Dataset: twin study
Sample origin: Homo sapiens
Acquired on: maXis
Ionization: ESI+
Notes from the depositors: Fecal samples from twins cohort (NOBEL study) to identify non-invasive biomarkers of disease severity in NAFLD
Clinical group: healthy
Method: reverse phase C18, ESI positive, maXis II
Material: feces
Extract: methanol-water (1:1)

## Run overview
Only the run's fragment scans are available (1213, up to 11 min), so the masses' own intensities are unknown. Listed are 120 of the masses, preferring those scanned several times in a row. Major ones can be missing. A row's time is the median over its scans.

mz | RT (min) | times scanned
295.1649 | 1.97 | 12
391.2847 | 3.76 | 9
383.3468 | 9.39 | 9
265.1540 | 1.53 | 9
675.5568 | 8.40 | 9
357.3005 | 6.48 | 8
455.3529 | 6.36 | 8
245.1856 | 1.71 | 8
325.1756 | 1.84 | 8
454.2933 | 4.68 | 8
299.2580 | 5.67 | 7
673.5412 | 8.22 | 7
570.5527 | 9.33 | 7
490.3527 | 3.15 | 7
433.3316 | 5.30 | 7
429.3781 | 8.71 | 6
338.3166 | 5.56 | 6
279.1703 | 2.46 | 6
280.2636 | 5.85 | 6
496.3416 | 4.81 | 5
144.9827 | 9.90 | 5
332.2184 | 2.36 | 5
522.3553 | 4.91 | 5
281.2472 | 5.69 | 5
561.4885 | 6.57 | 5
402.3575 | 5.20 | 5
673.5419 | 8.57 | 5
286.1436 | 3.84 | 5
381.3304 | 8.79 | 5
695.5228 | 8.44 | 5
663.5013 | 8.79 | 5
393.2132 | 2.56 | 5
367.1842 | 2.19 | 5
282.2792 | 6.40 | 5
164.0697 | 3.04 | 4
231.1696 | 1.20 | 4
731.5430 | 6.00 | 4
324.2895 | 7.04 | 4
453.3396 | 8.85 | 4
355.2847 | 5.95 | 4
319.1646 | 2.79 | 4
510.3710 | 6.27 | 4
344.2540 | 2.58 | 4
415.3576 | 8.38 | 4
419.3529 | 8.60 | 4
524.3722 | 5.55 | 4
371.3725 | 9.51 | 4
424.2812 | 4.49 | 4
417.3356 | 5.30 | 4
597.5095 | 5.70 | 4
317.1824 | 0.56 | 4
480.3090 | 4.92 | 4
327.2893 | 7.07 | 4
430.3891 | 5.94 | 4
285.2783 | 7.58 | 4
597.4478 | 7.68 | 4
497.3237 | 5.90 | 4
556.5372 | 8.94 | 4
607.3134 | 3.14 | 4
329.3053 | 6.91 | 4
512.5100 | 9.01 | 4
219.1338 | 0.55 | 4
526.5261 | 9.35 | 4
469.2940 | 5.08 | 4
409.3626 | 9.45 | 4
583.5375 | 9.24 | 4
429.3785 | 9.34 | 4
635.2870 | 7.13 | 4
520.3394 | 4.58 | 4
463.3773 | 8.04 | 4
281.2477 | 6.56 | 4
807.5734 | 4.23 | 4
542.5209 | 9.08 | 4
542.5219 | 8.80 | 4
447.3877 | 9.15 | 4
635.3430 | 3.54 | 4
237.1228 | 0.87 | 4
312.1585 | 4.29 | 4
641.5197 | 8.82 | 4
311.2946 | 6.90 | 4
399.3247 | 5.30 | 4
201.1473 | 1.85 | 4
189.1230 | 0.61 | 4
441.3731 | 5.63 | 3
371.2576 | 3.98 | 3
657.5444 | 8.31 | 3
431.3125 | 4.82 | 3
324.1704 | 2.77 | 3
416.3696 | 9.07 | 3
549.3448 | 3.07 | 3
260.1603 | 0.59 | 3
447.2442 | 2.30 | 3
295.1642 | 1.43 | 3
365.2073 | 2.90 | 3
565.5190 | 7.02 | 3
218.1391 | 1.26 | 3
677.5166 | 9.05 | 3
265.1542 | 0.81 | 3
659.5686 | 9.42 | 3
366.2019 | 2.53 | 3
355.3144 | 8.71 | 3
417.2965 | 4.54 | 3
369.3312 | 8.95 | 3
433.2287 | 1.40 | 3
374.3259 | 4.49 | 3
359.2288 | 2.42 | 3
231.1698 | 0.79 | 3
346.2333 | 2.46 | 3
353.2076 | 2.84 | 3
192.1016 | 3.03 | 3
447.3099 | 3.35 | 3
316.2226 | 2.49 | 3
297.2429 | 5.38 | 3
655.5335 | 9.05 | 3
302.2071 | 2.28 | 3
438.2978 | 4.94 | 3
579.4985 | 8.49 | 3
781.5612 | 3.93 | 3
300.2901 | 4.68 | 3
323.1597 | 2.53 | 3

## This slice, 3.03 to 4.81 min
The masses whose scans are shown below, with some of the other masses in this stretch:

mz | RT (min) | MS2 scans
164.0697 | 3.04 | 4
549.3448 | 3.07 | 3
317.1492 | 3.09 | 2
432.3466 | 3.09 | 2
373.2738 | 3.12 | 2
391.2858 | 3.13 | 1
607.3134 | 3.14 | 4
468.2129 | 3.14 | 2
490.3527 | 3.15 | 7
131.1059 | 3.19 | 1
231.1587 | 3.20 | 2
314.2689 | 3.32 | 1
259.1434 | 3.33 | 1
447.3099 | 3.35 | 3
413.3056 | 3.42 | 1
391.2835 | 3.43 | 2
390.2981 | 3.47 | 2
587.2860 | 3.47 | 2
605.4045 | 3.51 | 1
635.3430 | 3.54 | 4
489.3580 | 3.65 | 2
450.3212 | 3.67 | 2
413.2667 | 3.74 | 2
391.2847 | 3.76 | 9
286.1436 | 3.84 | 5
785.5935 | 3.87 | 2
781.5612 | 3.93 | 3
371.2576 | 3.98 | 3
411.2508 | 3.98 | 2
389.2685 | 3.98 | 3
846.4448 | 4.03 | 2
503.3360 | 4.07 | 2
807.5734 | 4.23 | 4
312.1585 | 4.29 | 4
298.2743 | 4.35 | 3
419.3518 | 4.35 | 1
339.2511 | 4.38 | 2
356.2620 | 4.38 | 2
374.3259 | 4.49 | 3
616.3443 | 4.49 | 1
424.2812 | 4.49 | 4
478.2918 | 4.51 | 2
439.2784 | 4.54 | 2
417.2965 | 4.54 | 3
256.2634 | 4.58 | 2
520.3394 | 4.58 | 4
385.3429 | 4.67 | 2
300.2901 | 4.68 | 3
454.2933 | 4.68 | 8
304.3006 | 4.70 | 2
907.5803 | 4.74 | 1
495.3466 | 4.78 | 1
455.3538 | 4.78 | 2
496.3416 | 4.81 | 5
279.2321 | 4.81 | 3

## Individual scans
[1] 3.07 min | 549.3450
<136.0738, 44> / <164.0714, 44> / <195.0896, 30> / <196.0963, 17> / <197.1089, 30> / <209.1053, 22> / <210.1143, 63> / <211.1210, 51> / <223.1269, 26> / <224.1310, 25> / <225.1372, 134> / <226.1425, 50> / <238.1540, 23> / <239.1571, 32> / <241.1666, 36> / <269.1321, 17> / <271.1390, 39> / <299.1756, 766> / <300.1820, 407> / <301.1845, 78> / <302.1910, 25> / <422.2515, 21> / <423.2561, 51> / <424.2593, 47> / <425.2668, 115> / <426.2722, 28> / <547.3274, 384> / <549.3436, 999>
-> C32H45N4O4+; most likely C32H44N4O4 as [M+H]+. No structure assigned. A better scan would help confirm this.
Annotated peaks: 549.3436 precursor | 425.2668 C27H37O4+ | 300.1820 C18H24N2O2+• | 299.1756 C18H23N2O2+ | 271.1390 C11H19N4O4+ | 225.1372 C15H17N2+ | 211.1210 C14H15N2+

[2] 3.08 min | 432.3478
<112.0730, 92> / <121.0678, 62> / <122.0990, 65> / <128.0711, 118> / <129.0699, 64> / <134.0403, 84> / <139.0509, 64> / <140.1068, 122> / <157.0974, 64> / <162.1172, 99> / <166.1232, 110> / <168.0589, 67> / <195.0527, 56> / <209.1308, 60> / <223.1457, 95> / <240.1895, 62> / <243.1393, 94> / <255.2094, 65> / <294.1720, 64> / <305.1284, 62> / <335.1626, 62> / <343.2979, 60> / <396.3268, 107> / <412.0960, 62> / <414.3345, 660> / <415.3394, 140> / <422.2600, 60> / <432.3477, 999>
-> Ion formula C27H46NO3+; adduct and structure open.

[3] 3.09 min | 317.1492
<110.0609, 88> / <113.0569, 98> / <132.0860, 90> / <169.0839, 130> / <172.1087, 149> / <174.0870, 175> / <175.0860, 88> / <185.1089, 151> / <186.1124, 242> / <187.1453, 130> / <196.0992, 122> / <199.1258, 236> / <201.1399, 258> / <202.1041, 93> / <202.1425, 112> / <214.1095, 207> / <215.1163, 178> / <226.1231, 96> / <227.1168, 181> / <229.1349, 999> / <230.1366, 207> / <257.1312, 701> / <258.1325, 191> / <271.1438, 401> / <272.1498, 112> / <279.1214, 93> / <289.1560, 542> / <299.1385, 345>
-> C17H21N2O4+; most likely C17H20N2O4 as [M+H]+. No structure assigned.

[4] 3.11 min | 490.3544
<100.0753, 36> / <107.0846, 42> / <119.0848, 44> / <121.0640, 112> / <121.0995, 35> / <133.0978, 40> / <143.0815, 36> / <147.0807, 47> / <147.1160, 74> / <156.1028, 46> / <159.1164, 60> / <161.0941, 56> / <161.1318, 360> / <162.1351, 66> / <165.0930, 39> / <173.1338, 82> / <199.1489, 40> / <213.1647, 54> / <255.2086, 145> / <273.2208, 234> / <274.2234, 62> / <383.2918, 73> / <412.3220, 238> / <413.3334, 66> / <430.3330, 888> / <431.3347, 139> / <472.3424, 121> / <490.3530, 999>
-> C29H48NO5+; most likely C29H47NO5 as [M+H]+. No structure assigned.

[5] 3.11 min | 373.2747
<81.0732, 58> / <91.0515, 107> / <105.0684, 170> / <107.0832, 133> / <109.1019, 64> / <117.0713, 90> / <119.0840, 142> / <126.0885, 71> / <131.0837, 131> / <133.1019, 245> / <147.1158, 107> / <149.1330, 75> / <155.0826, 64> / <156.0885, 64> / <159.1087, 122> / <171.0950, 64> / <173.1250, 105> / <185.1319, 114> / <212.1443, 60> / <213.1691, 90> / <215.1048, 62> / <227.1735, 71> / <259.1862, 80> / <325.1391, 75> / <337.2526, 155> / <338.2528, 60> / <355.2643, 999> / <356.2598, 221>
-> Ion formula C24H37O3+; adduct and structure open.

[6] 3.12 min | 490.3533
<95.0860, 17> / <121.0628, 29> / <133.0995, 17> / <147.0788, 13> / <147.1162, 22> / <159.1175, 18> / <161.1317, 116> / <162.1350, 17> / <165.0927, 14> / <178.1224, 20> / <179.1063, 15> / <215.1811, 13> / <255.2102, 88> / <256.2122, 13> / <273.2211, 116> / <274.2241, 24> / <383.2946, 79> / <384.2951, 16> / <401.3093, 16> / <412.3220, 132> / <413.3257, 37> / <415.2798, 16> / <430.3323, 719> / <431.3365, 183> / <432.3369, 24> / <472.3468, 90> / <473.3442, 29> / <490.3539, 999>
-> Neutral losses: C2H4O2 to 430.3323. Fragments with one fitting formula: 161.1317 C12H17+.

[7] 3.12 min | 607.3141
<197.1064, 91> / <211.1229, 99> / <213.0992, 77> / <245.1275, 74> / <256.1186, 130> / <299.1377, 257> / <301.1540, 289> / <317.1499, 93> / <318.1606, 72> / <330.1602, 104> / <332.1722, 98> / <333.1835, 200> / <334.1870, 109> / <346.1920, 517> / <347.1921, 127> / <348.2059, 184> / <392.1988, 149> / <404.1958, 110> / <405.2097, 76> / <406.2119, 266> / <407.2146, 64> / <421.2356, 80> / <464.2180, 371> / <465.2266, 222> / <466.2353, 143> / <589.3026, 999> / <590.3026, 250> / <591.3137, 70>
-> Tentative composition C33H43N4O7+. A better scan would help confirm this.
Annotated peaks: 589.3026 C33H41N4O6+ (H2O lost) | 466.2353 C31H32NO3+ | 465.2266 C28H33O6+ | 421.2356 C27H33O4+ | 405.2097 C20H29N4O5+ | 404.1958 C24H26N3O3+ | 348.2059 C22H26N3O+ | 346.1920 C24H26O2+• | 334.1870 C18H26N2O4+• | 333.1835 C23H25O2+ | 301.1540 C17H21N2O3+ | 299.1377 C17H19N2O3+ | 256.1186 C15H16N2O2+• | 245.1275 C14H17N2O2+ | 211.1229 C14H15N2+ | 197.1064 C13H13N2+

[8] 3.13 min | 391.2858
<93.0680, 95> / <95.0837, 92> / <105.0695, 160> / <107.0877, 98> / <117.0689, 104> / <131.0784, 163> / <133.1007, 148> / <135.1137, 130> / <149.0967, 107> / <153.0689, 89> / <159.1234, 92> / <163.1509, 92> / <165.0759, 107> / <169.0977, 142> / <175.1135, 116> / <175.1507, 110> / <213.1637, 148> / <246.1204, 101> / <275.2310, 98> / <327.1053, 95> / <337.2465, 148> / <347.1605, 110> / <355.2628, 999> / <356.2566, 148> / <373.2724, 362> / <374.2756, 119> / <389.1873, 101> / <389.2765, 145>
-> Tentative composition C24H39O4+.
Annotated peaks: 373.2724 C24H37O3+ (H2O lost) | 355.2628 C24H35O2+ (2 H2O lost) | 213.1637 C16H21+ | 153.0689 C12H9+ | 133.1007 C10H13+ | 117.0689 C9H9+ | 105.0695 C8H9+

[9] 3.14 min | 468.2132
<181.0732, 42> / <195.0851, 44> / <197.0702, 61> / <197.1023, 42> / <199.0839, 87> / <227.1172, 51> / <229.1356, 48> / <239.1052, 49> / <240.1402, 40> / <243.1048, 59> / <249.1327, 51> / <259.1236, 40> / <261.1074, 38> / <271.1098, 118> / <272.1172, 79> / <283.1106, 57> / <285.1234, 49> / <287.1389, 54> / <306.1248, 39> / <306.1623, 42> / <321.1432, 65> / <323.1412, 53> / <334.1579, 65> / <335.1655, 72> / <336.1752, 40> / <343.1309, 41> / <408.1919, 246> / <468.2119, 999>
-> Tentative composition C25H30N3O6+.
Annotated peaks: 468.2119 precursor | 343.1309 C23H19O3+ | 323.1412 C24H19O+ | 321.1432 C16H21N2O5+ | 306.1248 C23H16N+ | 287.1389 C16H19N2O3+ | 285.1234 C16H17N2O3+ | 272.1172 C18H14N3+ | 271.1098 C20H15O+ | 261.1074 C10H17N2O6+ | 249.1327 C11H21O6+ | 239.1052 C16H15O2+ | 227.1172 C14H15N2O+ | 199.0839 C9H13NO4+• | 197.0702 C12H9N2O+ | 195.0851 C7H15O6+ | 181.0732 C9H11NO3+•

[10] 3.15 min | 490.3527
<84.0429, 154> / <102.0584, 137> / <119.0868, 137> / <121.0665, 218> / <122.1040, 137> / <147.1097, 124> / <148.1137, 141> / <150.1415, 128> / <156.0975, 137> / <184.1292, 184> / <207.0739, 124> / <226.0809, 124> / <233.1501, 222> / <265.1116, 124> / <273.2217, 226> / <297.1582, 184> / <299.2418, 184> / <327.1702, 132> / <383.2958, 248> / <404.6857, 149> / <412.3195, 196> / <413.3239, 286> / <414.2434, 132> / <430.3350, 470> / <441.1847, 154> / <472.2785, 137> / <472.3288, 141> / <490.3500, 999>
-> Ion formula C29H48NO5+; adduct and structure open. A better scan would help confirm this.

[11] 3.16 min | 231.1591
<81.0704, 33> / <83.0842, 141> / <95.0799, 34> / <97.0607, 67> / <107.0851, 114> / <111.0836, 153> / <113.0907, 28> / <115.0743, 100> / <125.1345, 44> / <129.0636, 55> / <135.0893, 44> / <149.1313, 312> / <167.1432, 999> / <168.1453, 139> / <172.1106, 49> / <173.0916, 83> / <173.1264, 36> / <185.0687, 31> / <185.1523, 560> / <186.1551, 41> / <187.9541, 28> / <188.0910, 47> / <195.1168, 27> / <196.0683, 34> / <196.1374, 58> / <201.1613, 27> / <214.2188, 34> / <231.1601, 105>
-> C12H23O4+; most likely C12H22O4 as [M+H]+. No structure assigned. A better scan would help confirm this.
Annotated peaks: 231.1601 precursor | 185.1523 C11H21O2+ (CH2O2 lost) | 167.1432 C11H19O+ (CH2O2 + H2O lost) | 149.1313 C11H17+ | 115.0743 C6H11O2+ | 107.0851 C8H11+ | 83.0842 C6H11+

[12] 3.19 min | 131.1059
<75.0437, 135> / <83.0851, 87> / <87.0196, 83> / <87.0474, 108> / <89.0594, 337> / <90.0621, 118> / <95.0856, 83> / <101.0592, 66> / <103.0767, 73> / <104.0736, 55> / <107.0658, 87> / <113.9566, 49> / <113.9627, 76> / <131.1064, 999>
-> C7H15O2+; most likely C7H14O2 as [M+H]+. No structure assigned. A better scan would help confirm this.
Annotated peaks: 131.1064 precursor | 101.0592 C5H9O2+ (C2H6 lost) | 95.0856 C7H11+ (2 H2O lost) | 83.0851 C6H11+ (CH4O2 lost) | 75.0437 C3H7O2+ (C4H8 lost)
Ranked candidates for C7H14O2 [M+H]+: 21% pentyl acetate, CCCCCOC(C)=O | 12% Methyl hexanoate, CCCCCC(=O)OC | 8% Heptanoate, CCCCCCC(=O)O | 3% Propyl isobutyrate, CCCOC(=O)C(C)C | 3% propyl butanoate, CCCOC(=O)CCC | 53% none of these

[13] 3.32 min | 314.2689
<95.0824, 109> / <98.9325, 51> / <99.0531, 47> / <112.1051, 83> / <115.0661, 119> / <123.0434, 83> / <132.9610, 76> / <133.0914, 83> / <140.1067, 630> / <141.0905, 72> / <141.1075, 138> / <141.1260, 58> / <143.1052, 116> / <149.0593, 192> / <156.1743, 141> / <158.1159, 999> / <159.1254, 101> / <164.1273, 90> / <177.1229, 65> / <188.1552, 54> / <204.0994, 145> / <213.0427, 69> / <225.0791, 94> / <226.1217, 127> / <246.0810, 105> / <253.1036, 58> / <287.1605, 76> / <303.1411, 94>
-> Ion formula C18H36NO3+; adduct and structure open.
Annotated peaks: 164.1273 C7H18NO3+ | 158.1159 C8H16NO2+ | 156.1743 C10H22N+ | 143.1052 C8H15O2+ | 141.1260 C9H17O+ | 141.0905 C8H13O2+ | 140.1067 C8H14NO+ | 123.0434 C7H7O2+

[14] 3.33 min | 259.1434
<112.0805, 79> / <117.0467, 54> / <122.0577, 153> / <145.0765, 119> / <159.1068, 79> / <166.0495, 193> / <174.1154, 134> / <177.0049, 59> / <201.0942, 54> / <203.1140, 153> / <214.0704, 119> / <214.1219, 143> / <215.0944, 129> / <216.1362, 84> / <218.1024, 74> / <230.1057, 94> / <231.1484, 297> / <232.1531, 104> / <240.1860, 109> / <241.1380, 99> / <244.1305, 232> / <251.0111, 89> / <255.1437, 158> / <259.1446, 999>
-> Neutral losses: CO to 231.1484, HNCO to 216.1362, CH3NO to 214.1219.

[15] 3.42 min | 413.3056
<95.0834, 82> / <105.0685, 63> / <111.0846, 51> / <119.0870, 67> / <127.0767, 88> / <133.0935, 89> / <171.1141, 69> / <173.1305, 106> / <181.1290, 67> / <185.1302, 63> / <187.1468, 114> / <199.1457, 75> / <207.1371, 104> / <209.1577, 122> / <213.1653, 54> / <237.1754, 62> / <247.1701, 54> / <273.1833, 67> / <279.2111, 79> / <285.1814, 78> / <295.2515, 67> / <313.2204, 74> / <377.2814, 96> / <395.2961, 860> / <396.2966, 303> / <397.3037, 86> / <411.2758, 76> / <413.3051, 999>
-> Tentative composition C27H41O3+.

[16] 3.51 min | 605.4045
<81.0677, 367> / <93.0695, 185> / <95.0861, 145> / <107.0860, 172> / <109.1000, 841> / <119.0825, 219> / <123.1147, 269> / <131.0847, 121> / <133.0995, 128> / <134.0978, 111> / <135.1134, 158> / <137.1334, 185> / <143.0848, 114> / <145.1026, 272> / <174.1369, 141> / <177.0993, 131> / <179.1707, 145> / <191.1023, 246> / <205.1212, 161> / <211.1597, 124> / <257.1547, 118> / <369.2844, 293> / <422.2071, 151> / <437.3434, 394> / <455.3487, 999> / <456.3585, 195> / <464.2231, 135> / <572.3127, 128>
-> Ion formula C35H57O8+; adduct and structure open.

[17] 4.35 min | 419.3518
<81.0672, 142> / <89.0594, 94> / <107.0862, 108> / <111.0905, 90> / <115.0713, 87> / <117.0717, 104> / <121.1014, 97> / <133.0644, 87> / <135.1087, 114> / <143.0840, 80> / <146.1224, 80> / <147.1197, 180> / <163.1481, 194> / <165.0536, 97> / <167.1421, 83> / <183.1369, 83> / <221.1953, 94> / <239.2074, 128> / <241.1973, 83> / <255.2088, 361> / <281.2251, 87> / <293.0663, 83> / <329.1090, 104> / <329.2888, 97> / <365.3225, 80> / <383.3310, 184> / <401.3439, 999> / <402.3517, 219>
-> Ion formula C27H47O3+; adduct and structure open.

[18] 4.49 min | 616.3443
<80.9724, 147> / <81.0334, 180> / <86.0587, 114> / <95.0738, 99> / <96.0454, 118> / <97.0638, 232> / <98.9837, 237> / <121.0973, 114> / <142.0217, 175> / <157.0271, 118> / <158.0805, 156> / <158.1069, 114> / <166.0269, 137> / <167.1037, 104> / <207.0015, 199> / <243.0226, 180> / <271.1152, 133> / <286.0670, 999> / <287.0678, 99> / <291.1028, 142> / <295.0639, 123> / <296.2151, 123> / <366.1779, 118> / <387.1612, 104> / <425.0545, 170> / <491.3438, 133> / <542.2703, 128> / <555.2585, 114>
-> Fragments with one fitting formula: 158.0805 C7H12NO3+, 86.0587 C4H8NO+, 81.0334 C5H5O+.

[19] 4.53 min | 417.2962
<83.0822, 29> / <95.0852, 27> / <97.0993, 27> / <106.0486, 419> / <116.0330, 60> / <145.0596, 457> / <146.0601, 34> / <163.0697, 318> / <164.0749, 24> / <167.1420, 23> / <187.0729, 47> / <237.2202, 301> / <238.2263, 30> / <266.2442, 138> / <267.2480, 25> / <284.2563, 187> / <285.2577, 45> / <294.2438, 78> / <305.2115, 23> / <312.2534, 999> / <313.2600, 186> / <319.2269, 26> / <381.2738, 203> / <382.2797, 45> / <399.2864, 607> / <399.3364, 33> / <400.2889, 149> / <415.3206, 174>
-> C21H41N2O6+; most likely C21H40N2O6 as [M+H]+. No structure assigned. Class: Carboxylic acids and derivatives.
Annotated peaks: 381.2738 C21H37N2O4+ (2 H2O lost) | 312.2534 C18H34NO3+ | 284.2563 C17H34NO2+ | 237.2202 C16H29O+ | 163.0697 C5H11N2O4+ | 145.0596 C5H9N2O3+ | 116.0330 C4H6NO3+ | 106.0486 C3H8NO3+
Ranked candidates for C21H40N2O6 [M+H]+: 20% CCCCCCCCCCCCCC(O)CC(=O)NCC(=O)NC(CO)C(=O)O (in silico) | 4% CC(C)CCCCCCCCCCC(O)CC(=O)NCC(=O)NC(CO)C(=O)O (in silico) | 76% none of these

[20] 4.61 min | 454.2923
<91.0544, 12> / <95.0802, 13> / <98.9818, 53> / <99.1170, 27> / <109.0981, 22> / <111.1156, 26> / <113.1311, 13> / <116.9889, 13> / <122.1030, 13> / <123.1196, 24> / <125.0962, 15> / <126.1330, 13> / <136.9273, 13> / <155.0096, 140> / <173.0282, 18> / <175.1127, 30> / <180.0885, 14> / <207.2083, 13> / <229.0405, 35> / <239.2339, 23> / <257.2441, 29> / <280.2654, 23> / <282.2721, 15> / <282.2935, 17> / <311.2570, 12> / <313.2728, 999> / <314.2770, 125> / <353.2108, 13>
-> Lipid: LPE 16:0 (C21H44NO7P, [M+H]+).
Annotated peaks: 313.2728 C19H37O3+ | 155.0096 C3H8O5P+

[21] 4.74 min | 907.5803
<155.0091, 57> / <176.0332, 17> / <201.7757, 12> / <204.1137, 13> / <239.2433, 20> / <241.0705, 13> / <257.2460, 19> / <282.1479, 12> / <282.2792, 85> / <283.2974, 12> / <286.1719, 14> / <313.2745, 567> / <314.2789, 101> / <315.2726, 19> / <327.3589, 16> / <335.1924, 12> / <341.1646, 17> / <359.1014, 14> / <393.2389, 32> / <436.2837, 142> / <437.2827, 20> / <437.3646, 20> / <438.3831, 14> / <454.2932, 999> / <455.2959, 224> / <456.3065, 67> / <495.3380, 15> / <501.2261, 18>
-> Appears at about the same time as scan 20, and the two masses fit one molecule, C21H44NO7P, as [M+H]+ there and [2M+H]+ here. The ion is then C42H89N2O14P2+.
Annotated peaks: 436.2837 C28H38NO3+ | 282.2792 C18H36NO+ | 155.0091 C3H8O5P+

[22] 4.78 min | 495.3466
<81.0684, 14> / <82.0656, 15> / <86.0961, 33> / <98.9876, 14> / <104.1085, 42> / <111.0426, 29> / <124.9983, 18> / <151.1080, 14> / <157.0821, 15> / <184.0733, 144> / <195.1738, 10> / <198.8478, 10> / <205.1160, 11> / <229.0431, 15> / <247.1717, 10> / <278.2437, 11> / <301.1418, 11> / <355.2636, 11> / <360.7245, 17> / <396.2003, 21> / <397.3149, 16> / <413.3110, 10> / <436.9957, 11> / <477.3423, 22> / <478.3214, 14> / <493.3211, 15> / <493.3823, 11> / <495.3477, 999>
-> Fragments with one fitting formula: 86.0961 C5H12N+, 82.0656 C5H8N+.

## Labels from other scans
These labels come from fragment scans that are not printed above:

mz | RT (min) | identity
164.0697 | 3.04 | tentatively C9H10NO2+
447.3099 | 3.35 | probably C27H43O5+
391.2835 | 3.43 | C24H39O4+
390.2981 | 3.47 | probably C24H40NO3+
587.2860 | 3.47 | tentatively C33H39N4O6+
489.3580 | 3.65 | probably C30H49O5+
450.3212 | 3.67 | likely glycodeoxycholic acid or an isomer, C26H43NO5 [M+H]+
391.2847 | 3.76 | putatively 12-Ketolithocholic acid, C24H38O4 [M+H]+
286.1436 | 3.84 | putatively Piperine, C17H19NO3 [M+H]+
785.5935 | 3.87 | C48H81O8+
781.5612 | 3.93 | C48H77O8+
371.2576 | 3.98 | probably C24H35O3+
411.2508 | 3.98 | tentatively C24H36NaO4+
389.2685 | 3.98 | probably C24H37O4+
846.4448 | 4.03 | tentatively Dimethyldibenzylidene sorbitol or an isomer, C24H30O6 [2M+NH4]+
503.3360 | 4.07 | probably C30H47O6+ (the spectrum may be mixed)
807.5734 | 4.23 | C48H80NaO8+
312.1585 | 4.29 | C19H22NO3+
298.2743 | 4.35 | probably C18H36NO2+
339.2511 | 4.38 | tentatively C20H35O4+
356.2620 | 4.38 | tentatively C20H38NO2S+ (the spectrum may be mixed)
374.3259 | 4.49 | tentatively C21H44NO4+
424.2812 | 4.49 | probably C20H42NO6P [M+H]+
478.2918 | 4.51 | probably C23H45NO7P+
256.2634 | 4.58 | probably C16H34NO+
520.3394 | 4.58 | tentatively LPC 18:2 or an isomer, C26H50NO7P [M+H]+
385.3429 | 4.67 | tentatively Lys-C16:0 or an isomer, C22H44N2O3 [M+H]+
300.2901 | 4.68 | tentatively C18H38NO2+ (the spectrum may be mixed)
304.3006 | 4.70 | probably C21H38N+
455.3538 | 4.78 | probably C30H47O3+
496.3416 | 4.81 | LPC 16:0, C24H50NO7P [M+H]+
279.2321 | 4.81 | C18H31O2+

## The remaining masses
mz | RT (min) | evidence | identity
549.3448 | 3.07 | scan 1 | probably C32H44N4O4 [M+H]+
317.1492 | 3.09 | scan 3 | probably C17H20N2O4 [M+H]+
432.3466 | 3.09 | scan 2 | probably C27H46NO3+
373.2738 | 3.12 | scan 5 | probably C24H37O3+
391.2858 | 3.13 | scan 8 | tentatively C24H39O4+
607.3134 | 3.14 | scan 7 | tentatively C33H43N4O7+
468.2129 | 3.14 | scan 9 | tentatively C25H30N3O6+
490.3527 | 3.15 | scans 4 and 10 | probably C29H47NO5 [M+H]+
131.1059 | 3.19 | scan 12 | probably C7H14O2 [M+H]+
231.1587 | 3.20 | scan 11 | probably C12H22O4 [M+H]+
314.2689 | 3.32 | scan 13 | C18H36NO3+
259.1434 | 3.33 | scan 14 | unknown
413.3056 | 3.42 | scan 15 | tentatively C27H41O3+
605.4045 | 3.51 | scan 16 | probably C35H57O8+
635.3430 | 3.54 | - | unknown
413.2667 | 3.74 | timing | probably [M+Na]+ of the molecule that gives 391.2847 (putatively 12-Ketolithocholic acid)
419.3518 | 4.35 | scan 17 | probably C27H47O3+
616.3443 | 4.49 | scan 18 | unknown
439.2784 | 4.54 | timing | probably [M+Na]+ of the molecule that gives 417.2965 (C21H40N2O6)
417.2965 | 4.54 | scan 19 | probably C21H40N2O6 [M+H]+
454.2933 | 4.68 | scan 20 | LPE 16:0, C21H44NO7P [M+H]+
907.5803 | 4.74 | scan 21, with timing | probably [2M+H]+ of the molecule that gives 454.2933 (LPE 16:0)
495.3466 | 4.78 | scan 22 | unknown

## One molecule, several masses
- At 3.76 min, 2 masses probably come from one molecule, putatively 12-Ketolithocholic acid (C24H38O4): 391.2847 [M+H]+ and 413.2667 [M+Na]+.
- At 4.54 min, 2 masses probably come from one molecule, C21H40N2O6: 417.2965 [M+H]+ and 439.2784 [M+Na]+.
- At 4.68 min, 2 masses probably come from one molecule, LPE 16:0 (C21H44NO7P): 454.2933 [M+H]+ and 907.5803 [2M+H]+.